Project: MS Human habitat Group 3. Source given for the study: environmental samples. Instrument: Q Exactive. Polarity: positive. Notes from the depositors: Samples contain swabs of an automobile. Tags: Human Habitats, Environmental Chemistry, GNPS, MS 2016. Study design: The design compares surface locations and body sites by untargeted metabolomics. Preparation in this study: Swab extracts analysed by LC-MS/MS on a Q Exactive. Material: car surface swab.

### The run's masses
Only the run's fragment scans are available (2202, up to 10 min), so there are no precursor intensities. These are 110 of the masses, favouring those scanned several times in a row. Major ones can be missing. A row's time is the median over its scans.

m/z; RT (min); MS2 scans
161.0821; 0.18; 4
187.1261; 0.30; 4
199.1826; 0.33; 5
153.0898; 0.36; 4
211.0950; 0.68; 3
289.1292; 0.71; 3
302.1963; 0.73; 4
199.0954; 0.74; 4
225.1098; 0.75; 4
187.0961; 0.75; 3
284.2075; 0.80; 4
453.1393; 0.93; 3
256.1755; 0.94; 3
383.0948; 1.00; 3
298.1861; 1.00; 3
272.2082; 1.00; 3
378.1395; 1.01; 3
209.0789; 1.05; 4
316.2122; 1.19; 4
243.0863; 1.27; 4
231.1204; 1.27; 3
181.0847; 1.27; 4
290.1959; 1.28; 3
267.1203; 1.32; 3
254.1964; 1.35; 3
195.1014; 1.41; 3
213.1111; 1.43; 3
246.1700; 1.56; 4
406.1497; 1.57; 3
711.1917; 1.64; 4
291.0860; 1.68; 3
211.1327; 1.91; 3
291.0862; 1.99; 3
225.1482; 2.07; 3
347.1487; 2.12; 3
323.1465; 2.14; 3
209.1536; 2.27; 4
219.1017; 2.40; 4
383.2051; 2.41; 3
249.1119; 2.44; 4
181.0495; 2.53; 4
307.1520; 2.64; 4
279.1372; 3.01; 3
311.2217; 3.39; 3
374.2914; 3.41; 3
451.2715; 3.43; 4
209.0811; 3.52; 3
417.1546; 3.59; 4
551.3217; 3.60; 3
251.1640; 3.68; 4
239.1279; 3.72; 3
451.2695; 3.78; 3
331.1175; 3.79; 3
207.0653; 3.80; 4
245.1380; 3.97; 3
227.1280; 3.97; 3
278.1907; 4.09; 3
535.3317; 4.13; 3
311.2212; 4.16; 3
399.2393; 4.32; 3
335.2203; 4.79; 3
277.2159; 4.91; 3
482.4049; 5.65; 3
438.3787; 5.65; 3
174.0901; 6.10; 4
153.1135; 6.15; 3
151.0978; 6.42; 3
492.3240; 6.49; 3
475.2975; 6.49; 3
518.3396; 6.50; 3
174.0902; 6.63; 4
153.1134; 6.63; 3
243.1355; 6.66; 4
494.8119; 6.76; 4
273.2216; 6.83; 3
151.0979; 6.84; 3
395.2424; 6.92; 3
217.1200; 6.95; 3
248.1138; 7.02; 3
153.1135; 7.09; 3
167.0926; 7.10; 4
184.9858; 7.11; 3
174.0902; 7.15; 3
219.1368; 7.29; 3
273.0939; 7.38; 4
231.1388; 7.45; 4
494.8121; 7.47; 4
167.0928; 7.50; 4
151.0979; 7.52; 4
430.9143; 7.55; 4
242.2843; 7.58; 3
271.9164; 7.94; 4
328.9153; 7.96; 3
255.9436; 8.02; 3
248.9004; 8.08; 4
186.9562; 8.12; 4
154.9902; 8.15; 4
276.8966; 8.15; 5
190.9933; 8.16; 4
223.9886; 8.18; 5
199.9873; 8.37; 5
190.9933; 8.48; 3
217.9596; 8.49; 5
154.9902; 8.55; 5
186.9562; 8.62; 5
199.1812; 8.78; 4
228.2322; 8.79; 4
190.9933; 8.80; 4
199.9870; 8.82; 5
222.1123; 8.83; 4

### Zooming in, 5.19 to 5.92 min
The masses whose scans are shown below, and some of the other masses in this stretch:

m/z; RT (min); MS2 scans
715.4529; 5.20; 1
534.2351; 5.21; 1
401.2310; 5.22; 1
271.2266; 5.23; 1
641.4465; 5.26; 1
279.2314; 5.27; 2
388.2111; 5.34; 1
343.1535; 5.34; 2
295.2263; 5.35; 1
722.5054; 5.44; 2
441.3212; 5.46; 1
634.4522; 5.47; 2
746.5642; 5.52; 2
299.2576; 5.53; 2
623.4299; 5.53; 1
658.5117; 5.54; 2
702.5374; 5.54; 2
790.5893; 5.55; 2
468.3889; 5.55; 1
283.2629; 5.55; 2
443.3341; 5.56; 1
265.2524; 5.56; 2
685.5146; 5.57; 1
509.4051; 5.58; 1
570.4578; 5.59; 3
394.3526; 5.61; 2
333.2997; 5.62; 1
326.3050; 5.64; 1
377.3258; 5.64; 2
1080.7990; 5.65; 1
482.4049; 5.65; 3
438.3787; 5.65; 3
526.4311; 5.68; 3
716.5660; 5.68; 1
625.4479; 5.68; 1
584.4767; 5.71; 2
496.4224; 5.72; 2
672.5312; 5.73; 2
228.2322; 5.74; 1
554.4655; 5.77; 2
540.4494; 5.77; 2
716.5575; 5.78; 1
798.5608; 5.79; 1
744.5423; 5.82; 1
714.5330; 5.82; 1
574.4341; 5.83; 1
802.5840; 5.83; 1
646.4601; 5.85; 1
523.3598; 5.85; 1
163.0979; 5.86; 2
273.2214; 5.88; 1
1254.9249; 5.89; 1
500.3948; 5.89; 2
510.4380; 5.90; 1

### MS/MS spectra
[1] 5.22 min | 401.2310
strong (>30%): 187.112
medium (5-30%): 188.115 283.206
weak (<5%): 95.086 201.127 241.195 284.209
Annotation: Ion C24H33O5+, likely [M+H]+ of C24H32O5; structure open. Class: Prenol lipids.
Structure candidates for C24H32O5 [M+H]+, most likely first: Abiesadine q, CC(C)c1ccc2c(c1)C(=O)CC1C(C)(COC(=O)CCC(=O)O)CCCC21C 0.44 | COC(=O)CC(=O)OCC1(C)CCCC2(C)c3ccc(C(C)C)cc3C(=O)CC12 (in silico) 0.04 | other 0.52
Peaks: 187.112 = C13H15O+ | 201.127 = C14H17O+ | 283.206 = C20H27O+

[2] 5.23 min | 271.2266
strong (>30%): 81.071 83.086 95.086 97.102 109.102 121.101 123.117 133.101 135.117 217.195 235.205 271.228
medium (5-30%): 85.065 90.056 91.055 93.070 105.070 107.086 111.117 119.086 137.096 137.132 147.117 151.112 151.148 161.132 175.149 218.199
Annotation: Ion C16H31O3+, likely [M+H]+ of C16H30O3; structure open.
Peaks: 81.071 = C6H9+ | 83.086 = C6H11+ | 85.065 = C5H9O+ | 91.055 = C7H7+ | 93.070 = C7H9+ | 95.086 = C7H11+ | 97.102 = C7H13+ | 105.070 = C8H9+ | 107.086 = C8H11+ | 109.102 = C8H13+ | 111.117 = C8H15+ | 119.086 = C9H11+ | 121.101 = C9H13+ | 123.117 = C9H15+ | 133.101 = C10H13+ | 135.117 = C10H15+ | 137.096 = C9H13O+ | 137.132 = C10H17+ | 147.117 = C11H15+ | 151.148 = C11H19+ | 175.149 = C13H19+ | 217.195 = C16H25+ | 235.205 = C16H27O+ | 271.228 = C16H31O3+ precursor

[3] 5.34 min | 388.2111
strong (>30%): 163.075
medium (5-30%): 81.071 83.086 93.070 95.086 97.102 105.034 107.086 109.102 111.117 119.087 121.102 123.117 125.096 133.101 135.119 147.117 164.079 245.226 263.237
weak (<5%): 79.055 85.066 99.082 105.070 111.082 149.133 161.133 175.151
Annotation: Ion formula C22H30NO5+; adduct and structure open.
Peaks: 81.071 = C6H9+ | 83.086 = C6H11+ | 93.070 = C7H9+ | 95.086 = C7H11+ | 97.102 = C7H13+ | 105.034 = C7H5O+ | 105.070 = C8H9+ | 107.086 = C8H11+ | 109.102 = C8H13+ | 111.117 = C8H15+ | 121.102 = C9H13+ | 123.117 = C9H15+ | 133.101 = C10H13+ | 147.117 = C11H15+ | 149.133 = C11H17+ | 161.133 = C12H17+ | 163.075 = C10H11O2+

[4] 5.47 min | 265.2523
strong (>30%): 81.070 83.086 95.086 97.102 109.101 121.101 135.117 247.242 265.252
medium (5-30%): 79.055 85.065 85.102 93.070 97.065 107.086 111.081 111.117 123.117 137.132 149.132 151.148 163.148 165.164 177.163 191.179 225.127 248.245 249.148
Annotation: Ion formula C18H33O+; adduct and structure open. Class: Fatty Acyls.
Peaks: 79.055 = C6H7+ | 81.070 = C6H9+ | 83.086 = C6H11+ | 85.065 = C5H9O+ | 85.102 = C6H13+ | 93.070 = C7H9+ | 95.086 = C7H11+ | 97.065 = C6H9O+ | 97.102 = C7H13+ | 107.086 = C8H11+ | 109.101 = C8H13+ | 111.081 = C7H11O+ | 111.117 = C8H15+ | 121.101 = C9H13+ | 123.117 = C9H15+ | 135.117 = C10H15+ | 137.132 = C10H17+ | 149.132 = C11H17+ | 151.148 = C11H19+ | 163.148 = C12H19+ | 165.164 = C12H21+ | 177.163 = C13H21+ | 191.179 = C14H23+ | 247.242 = C18H31+ | 265.252 = C18H33O+ precursor

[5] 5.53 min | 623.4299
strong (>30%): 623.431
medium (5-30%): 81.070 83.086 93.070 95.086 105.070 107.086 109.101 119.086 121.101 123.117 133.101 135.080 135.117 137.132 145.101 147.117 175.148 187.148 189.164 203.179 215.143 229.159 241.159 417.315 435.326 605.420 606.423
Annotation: Ion formula C39H59O6+; adduct and structure open.
Peaks: 81.070 = C6H9+ | 83.086 = C6H11+ | 93.070 = C7H9+ | 95.086 = C7H11+ | 105.070 = C8H9+ | 107.086 = C8H11+ | 109.101 = C8H13+ | 119.086 = C9H11+ | 121.101 = C9H13+ | 123.117 = C9H15+ | 133.101 = C10H13+ | 135.117 = C10H15+ | 137.132 = C10H17+ | 145.101 = C11H13+ | 147.117 = C11H15+ | 175.148 = C13H19+ | 187.148 = C14H19+ | 189.164 = C14H21+ | 203.179 = C15H23+ | 215.143 = C15H19O+ | 229.159 = C16H21O+ | 241.159 = C17H21O+ | 417.315 = C30H41O+ | 435.326 = C30H43O2+ | 605.420 = C39H57O5+ | 623.431 = C39H59O6+ precursor

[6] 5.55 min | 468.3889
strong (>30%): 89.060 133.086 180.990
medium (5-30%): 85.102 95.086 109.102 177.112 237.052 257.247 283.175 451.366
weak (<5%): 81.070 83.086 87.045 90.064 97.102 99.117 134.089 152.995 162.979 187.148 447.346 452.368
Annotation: Ion C24H54NO7+, likely [M+NH4]+ of C24H50O7; structure open. Class: Organooxygen compounds.
Structure candidates for C24H50O7 [M+NH4]+, most likely first: Hexaethylene glycol monododecyl ether, CCCCCCCCCCCCOCCOCCOCCOCCOCCOCCO 0.44 | other 0.56
Peaks: 85.102 = C6H13+ | 87.045 = C4H7O2+ | 95.086 = C7H11+ | 97.102 = C7H13+ | 109.102 = C8H13+ | 257.247 = C16H33O2+ | 283.175 = C12H27O7+ | 451.366 = C24H51O7+

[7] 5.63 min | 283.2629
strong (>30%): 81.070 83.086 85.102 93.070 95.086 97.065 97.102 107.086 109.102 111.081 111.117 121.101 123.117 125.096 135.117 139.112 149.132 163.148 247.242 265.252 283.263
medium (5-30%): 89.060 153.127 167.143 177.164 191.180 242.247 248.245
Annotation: Level 3: C18H34O2 | [M+H]+ | FA 18:1 or isomer.
Peaks: 81.070 = C6H9+ | 83.086 = C6H11+ | 85.102 = C6H13+ | 93.070 = C7H9+ | 95.086 = C7H11+ | 97.065 = C6H9O+ | 97.102 = C7H13+ | 107.086 = C8H11+ | 109.102 = C8H13+ | 111.081 = C7H11O+ | 111.117 = C8H15+ | 121.101 = C9H13+ | 123.117 = C9H15+ | 135.117 = C10H15+ | 139.112 = C9H15O+ | 149.132 = C11H17+ | 167.143 = C11H19O+ | 247.242 = C18H31+ | 265.252 = C18H33O+ | 283.263 = C18H35O2+ precursor

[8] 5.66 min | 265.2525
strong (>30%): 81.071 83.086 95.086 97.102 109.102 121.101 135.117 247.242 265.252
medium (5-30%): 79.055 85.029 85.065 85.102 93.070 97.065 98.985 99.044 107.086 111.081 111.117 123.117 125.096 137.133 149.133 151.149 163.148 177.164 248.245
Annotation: Elutes with scan 7, and together they fit one molecule, C18H34O2, as [M+H]+ there and [M+H-H2O]+ here. So this ion is probably C18H33O+.
Peaks: 79.055 = C6H7+ | 81.071 = C6H9+ | 83.086 = C6H11+ | 85.065 = C5H9O+ | 85.102 = C6H13+ | 93.070 = C7H9+ | 95.086 = C7H11+ | 97.065 = C6H9O+ | 97.102 = C7H13+ | 107.086 = C8H11+ | 109.102 = C8H13+ | 111.081 = C7H11O+ | 111.117 = C8H15+ | 121.101 = C9H13+ | 123.117 = C9H15+ | 135.117 = C10H15+ | 137.133 = C10H17+ | 149.133 = C11H17+ | 151.149 = C11H19+ | 163.148 = C12H19+ | 177.164 = C13H21+ | 247.242 = C18H31+ | 265.252 = C18H33O+ precursor

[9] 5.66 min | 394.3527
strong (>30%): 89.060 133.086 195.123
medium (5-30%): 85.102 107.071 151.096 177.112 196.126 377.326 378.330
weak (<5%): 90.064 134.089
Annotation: Ion C21H48NO5+, likely [M+NH4]+ of C21H44O5; structure open. Class: Organooxygen compounds.
Peaks: 85.102 = C6H13+ | 107.071 = C4H11O3+ | 151.096 = C6H15O4+ | 195.123 = C8H19O5+ | 377.326 = C21H45O5+

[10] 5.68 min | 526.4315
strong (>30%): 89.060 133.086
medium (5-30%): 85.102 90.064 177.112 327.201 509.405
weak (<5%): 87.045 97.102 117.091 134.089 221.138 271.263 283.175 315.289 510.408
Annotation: Ion C27H60NO8+, likely [M+NH4]+ of C27H56O8; structure open. Class: Organooxygen compounds.
Structure candidates for C27H56O8 [M+NH4]+, most likely first: CCCCCCCCCCCCCOCCOCCOCCOCCOCCOCCOCCO 0.19 | CCCCCCCCCCCC(C)OCCOCCOCCOCCOCCOCCOCCO (in silico) 0.10 | other 0.71
Peaks: 85.102 = C6H13+ | 87.045 = C4H7O2+ | 117.091 = C6H13O2+ | 271.263 = C17H35O2+ | 327.201 = C14H31O8+ | 509.405 = C27H57O8+

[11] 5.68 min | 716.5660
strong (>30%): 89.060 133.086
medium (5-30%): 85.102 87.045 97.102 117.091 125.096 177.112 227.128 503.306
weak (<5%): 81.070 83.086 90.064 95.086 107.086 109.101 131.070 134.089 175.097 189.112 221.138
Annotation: Candidate ion formulas, none certain: C40H78NO9+ 0.84. The first would be C40H77NO9 as [M+H]+. If C40H78NO9+: assigned ions: 227.128 C12H19O4+, 189.112 C9H17O4+, 117.091 C6H13O2+, 97.102 C7H13+, 95.086 C7H11+, 87.045 C4H7O2+, 85.102 C6H13+, 83.086 C6H11+.

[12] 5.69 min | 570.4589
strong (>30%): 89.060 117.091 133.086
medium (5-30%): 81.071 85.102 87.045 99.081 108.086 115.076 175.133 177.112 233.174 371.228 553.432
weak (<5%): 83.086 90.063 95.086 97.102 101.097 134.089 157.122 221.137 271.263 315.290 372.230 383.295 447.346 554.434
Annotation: Ion C29H64NO9+, likely [M+NH4]+ of C29H60O9; structure open. Class: Organooxygen compounds.
Peaks: 81.071 = C6H9+ | 85.102 = C6H13+ | 87.045 = C4H7O2+ | 89.060 = C4H9O2+ | 99.081 = C6H11O+ | 115.076 = C6H11O2+ | 117.091 = C6H13O2+ | 133.086 = C6H13O3+ | 157.122 = C9H17O2+ | 175.133 = C9H19O3+ | 177.112 = C8H17O4+ | 233.174 = C12H25O4+ | 271.263 = C17H35O2+ | 371.228 = C16H35O9+ | 553.432 = C29H61O9+

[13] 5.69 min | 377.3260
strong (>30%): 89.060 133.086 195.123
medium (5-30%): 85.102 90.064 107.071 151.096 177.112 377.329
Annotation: Elutes with scan 9, and together they fit one molecule, C21H44O5, as [M+NH4]+ there and [M+H]+ here. The ion is then C21H45O5+.
Structure candidates for C21H44O5 [M+H]+, most likely first: 2-[2-[2-(2-tridecoxyethoxy)ethoxy]ethoxy]ethanol, CCCCCCCCCCCCCOCCOCCOCCOCCO 0.43 | 2-[2-[2-[2-(11-methyldodecoxy)ethoxy]ethoxy]ethoxy]ethanol, CC(C)CCCCCCCCCCOCCOCCOCCOCCO 0.05 | other 0.52
Peaks: 85.102 = C6H13+ | 107.071 = C4H11O3+ | 151.096 = C6H15O4+ | 195.123 = C8H19O5+ | 377.329 = C21H45O5+ precursor

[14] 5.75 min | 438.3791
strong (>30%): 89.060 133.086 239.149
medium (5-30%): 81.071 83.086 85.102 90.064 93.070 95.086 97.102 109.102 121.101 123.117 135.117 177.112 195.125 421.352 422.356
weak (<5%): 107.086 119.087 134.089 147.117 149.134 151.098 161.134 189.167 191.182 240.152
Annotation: Ion C23H52NO6+, likely [M+NH4]+ of C23H48O6; structure open.
Peaks: 81.071 = C6H9+ | 83.086 = C6H11+ | 85.102 = C6H13+ | 93.070 = C7H9+ | 95.086 = C7H11+ | 97.102 = C7H13+ | 107.086 = C8H11+ | 109.102 = C8H13+ | 121.101 = C9H13+ | 123.117 = C9H15+ | 135.117 = C10H15+ | 147.117 = C11H15+ | 239.149 = C10H23O6+ | 421.352 = C23H49O6+

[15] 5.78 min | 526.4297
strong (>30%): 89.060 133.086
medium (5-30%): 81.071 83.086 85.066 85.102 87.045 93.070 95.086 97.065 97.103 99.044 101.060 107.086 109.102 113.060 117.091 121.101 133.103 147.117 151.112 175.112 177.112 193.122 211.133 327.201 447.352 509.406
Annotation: Ion C27H60NO8+, likely [M+NH4]+ of C27H56O8; structure open. A better scan would help confirm this.
Structure candidates for C27H56O8 [M+NH4]+, most likely first: CCCCCCCCCCCCCOCCOCCOCCOCCOCCOCCOCCO 0.14 | CCCCCCCCCCCC(C)OCCOCCOCCOCCOCCOCCOCCO (in silico) 0.07 | other 0.79
Peaks: 81.071 = C6H9+ | 83.086 = C6H11+ | 85.066 = C5H9O+ | 85.102 = C6H13+ | 87.045 = C4H7O2+ | 93.070 = C7H9+ | 95.086 = C7H11+ | 97.065 = C6H9O+ | 99.044 = C5H7O2+ | 101.060 = C5H9O2+ | 107.086 = C8H11+ | 109.102 = C8H13+ | 113.060 = C6H9O2+ | 117.091 = C6H13O2+ | 121.101 = C9H13+ | 147.117 = C11H15+ | 151.112 = C10H15O+ | 175.112 = C12H15O+ | 193.122 = C12H17O2+ | 211.133 = C12H19O3+ | 327.201 = C14H31O8+ | 509.406 = C27H57O8+

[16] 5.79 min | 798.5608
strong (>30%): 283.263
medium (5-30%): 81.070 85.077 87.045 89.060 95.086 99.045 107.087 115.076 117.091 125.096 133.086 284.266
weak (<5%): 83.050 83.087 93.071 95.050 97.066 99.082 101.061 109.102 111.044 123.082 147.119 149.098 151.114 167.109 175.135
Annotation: Ion C40H80NO14+, likely [M+NH4]+ of C40H76O14; structure open. A better scan would help confirm this.
Structure candidates for C40H76O14 [M+NH4]+, most likely first: CCCCCCCCCCCCCCCC(=O)OCCOCCOCCOCCOCCOCCOCCOCCOCCOC(=O)CCCCC(=O)O 0.11 | other 0.89
Peaks: 81.070 = C6H9+ | 87.045 = C4H7O2+ | 89.060 = C4H9O2+ | 95.086 = C7H11+ | 99.045 = C5H7O2+ | 109.102 = C8H13+ | 111.044 = C6H7O2+ | 115.076 = C6H11O2+ | 117.091 = C6H13O2+ | 133.086 = C6H13O3+ | 283.263 = C18H35O2+

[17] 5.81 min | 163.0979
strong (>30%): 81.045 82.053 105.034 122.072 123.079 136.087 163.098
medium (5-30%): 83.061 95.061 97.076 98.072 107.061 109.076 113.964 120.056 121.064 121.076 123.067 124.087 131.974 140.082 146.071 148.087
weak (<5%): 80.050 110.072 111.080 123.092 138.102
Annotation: Ion formula C8H11N4+; adduct and structure open.
Peaks: 81.045 = C4H5N2+ | 83.061 = C4H7N2+ | 95.061 = C5H7N2+ | 97.076 = C5H9N2+ | 98.072 = C4H8N3+ | 107.061 = C6H7N2+ | 109.076 = C6H9N2+ | 110.072 = C5H8N3+ | 120.056 = C6H6N3+ | 121.076 = C7H9N2+ | 122.072 = C6H8N3+ | 124.087 = C6H10N3+ | 136.087 = C7H10N3+ | 146.071 = C8H8N3+ | 163.098 = C8H11N4+ precursor

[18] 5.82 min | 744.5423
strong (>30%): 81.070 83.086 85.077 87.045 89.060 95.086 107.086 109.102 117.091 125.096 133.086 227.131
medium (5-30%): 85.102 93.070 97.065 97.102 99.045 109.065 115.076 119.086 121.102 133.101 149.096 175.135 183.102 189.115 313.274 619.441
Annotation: Small ions: 149.096 C10H13O+, 133.101 C10H13+, 133.086 C6H13O3+, 121.102 C9H13+, 119.086 C9H11+, 117.091 C6H13O2+, 115.076 C6H11O2+, 109.102 C8H13+, 109.065 C7H9O+, 107.086 C8H11+, 97.102 C7H13+, 97.065 C6H9O+, 95.086 C7H11+, 93.070 C7H9+, 89.060 C4H9O2+, 87.045 C4H7O2+, 85.102 C6H13+, 85.077 C4H9N2+, 83.086 C6H11+, 81.070 C6H9+. Commonly read as 133.086 (polyethylene glycol unit), 89.060 (polyethylene glycol unit), though other structures fit.

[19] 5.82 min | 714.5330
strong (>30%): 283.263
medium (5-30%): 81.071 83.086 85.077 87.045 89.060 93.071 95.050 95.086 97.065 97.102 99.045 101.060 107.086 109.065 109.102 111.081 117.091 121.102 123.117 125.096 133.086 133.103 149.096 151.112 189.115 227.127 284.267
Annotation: Best ion formula, uncertain: C36H76NO12+. A better scan would help confirm this.
Structure candidates for C36H72O12 [M+NH4]+, most likely first: CCCCCCCCCCCCCCCC(=O)OCCOCCOCCOCCOCCOCCOCCOCCOCCOCCO 0.45 | other 0.55
Peaks: 81.071 = C6H9+ | 83.086 = C6H11+ | 87.045 = C4H7O2+ | 89.060 = C4H9O2+ | 93.071 = C7H9+ | 95.050 = C6H7O+ | 95.086 = C7H11+ | 97.065 = C6H9O+ | 97.102 = C7H13+ | 99.045 = C5H7O2+ | 101.060 = C5H9O2+ | 107.086 = C8H11+ | 109.065 = C7H9O+ | 109.102 = C8H13+ | 111.081 = C7H11O+ | 117.091 = C6H13O2+ | 121.102 = C9H13+ | 123.117 = C9H15+ | 133.086 = C6H13O3+ | 149.096 = C10H13O+ | 151.112 = C10H15O+ | 227.127 = C12H19O4+ | 283.263 = C18H35O2+

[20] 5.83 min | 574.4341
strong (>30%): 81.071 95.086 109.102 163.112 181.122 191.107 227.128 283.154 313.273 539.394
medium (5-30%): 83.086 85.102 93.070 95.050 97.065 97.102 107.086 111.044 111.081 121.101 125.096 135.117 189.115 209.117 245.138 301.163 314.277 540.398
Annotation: Best ion formula, uncertain: C31H60NO8+. A better scan would help confirm this.
Peaks: 81.071 = C6H9+ | 83.086 = C6H11+ | 85.102 = C6H13+ | 93.070 = C7H9+ | 95.050 = C6H7O+ | 95.086 = C7H11+ | 97.065 = C6H9O+ | 97.102 = C7H13+ | 107.086 = C8H11+ | 109.102 = C8H13+ | 111.044 = C6H7O2+ | 111.081 = C7H11O+ | 121.101 = C9H13+ | 135.117 = C10H15+ | 163.112 = C11H15O+ | 181.122 = C11H17O2+ | 189.115 = C12H15NO+• | 191.107 = C12H15O2+ | 209.117 = C12H17O3+ | 227.128 = C12H19O4+ | 245.138 = C12H21O5+ | 283.154 = C15H23O5+ | 313.273 = C19H37O3+ | 539.394 = C31H55O7+

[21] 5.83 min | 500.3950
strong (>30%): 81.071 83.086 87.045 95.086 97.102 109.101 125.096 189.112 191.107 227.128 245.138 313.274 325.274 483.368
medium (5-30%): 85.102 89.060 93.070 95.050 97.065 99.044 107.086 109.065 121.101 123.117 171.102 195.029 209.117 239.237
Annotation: Best ion formula, uncertain: C28H54NO6+. This ion alone may not settle the call.
Peaks: 81.071 = C6H9+ | 83.086 = C6H11+ | 85.102 = C6H13+ | 87.045 = C4H7O2+ | 93.070 = C7H9+ | 95.050 = C6H7O+ | 95.086 = C7H11+ | 97.065 = C6H9O+ | 97.102 = C7H13+ | 99.044 = C5H7O2+ | 107.086 = C8H11+ | 109.065 = C7H9O+ | 109.101 = C8H13+ | 121.101 = C9H13+ | 123.117 = C9H15+ | 171.102 = C9H15O3+ | 189.112 = C9H17O4+ | 191.107 = C12H15O2+ | 209.117 = C12H17O3+ | 227.128 = C12H19O4+ | 239.237 = C16H31O+ | 245.138 = C12H21O5+ | 313.274 = C19H37O3+ | 325.274 = C20H37O3+ | 483.368 = C28H51O6+

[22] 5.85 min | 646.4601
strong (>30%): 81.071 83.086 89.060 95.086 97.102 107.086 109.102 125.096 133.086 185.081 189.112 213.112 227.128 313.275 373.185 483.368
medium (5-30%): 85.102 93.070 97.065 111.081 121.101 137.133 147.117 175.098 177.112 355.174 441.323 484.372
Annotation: Small ions: 147.117 C11H15+, 137.133 C10H17+, 133.086 C6H13O3+, 121.101 C9H13+, 111.081 C7H11O+, 109.102 C8H13+, 107.086 C8H11+, 97.102 C7H13+, 97.065 C6H9O+, 95.086 C7H11+, 93.070 C7H9+, 89.060 C4H9O2+, 85.102 C6H13+, 83.086 C6H11+, 81.071 C6H9+. Commonly read as 133.086 (polyethylene glycol unit), 89.060 (polyethylene glycol unit), though other structures fit.

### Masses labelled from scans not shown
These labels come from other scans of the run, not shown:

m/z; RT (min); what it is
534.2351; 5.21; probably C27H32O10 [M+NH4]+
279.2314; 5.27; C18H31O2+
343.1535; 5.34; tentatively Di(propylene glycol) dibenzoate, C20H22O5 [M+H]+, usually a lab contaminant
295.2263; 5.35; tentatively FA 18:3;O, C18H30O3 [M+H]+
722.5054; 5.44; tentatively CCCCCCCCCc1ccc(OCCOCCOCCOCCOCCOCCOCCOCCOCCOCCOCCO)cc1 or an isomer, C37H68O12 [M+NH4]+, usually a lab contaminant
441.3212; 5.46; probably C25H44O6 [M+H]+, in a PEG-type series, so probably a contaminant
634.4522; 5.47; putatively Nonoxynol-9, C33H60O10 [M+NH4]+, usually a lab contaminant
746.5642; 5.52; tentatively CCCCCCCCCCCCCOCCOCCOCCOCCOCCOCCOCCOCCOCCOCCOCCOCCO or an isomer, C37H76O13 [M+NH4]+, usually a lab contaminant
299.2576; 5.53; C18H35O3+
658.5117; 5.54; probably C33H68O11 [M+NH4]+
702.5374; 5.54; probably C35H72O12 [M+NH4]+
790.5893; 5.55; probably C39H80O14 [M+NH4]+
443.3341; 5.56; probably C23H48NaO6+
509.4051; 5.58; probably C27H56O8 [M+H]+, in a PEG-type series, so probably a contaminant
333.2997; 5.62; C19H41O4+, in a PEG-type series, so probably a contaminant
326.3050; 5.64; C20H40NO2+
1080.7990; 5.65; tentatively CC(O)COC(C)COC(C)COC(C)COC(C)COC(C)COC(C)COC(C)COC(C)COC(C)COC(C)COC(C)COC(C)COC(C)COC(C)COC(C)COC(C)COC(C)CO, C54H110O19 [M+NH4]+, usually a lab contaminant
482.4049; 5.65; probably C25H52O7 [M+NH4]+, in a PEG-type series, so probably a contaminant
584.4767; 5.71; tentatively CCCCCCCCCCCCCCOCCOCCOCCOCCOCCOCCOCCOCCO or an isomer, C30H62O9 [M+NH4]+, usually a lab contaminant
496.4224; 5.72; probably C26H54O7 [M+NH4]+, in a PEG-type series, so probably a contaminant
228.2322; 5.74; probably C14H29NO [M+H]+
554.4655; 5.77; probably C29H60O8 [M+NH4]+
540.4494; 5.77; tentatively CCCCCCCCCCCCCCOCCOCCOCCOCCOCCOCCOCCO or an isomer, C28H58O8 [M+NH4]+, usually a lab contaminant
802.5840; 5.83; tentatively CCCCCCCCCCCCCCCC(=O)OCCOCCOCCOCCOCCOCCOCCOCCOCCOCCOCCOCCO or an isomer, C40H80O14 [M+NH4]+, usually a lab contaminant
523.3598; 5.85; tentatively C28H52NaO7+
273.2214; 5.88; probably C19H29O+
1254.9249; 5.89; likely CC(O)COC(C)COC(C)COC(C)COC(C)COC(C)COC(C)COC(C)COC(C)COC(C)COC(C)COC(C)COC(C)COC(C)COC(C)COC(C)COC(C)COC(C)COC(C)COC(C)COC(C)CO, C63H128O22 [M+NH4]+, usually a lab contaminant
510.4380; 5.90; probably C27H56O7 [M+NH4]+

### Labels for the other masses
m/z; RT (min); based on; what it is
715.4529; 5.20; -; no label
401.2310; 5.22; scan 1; probably C24H32O5 [M+H]+
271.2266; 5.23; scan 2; probably C16H30O3 [M+H]+
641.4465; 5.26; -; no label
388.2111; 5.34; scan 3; C22H30NO5+
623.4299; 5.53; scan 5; C39H59O6+
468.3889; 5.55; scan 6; probably C24H50O7 [M+NH4]+
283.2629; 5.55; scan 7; tentatively FA 18:1 or an isomer, C18H34O2 [M+H]+
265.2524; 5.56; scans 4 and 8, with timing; probably [M+H-H2O]+ of the molecule that gives 283.2629 (tentatively FA 18:1 or an isomer)
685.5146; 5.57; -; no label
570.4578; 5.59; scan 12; probably C29H60O9 [M+NH4]+, in a PEG-type series, so probably a contaminant
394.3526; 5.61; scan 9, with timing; probably [M+NH4]+ of the molecule that gives 377.3258 (C21H44O5), in a PEG-type series, so probably a contaminant
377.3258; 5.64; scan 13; probably C21H44O5 [M+H]+, in a PEG-type series, so probably a contaminant
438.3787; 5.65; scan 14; probably C23H48O6 [M+NH4]+, in a PEG-type series, so probably a contaminant
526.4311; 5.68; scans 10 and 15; probably C27H56O8 [M+NH4]+, in a PEG-type series, so probably a contaminant
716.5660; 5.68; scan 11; no label
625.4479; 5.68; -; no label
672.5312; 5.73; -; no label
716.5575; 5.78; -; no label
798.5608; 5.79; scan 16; probably C40H76O14 [M+NH4]+
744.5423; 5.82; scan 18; no label
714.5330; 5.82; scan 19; tentatively C36H76NO12+
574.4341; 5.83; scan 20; tentatively C31H60NO8+
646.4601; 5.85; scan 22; no label
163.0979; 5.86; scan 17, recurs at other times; C8H11N4+ (perhaps background, or a peak's tail)
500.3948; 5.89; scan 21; tentatively C28H54NO6+

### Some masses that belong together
- At 5.55 min, 2 masses probably come from one molecule, tentatively FA 18:1 or an isomer (C18H34O2): 283.2629 [M+H]+ and 265.2524 [M+H-H2O]+.
- At 5.64 min, 2 masses probably come from one molecule, C21H44O5, in a PEG-type series, so probably a contaminant: 377.3258 [M+H]+ and 394.3526 [M+NH4]+.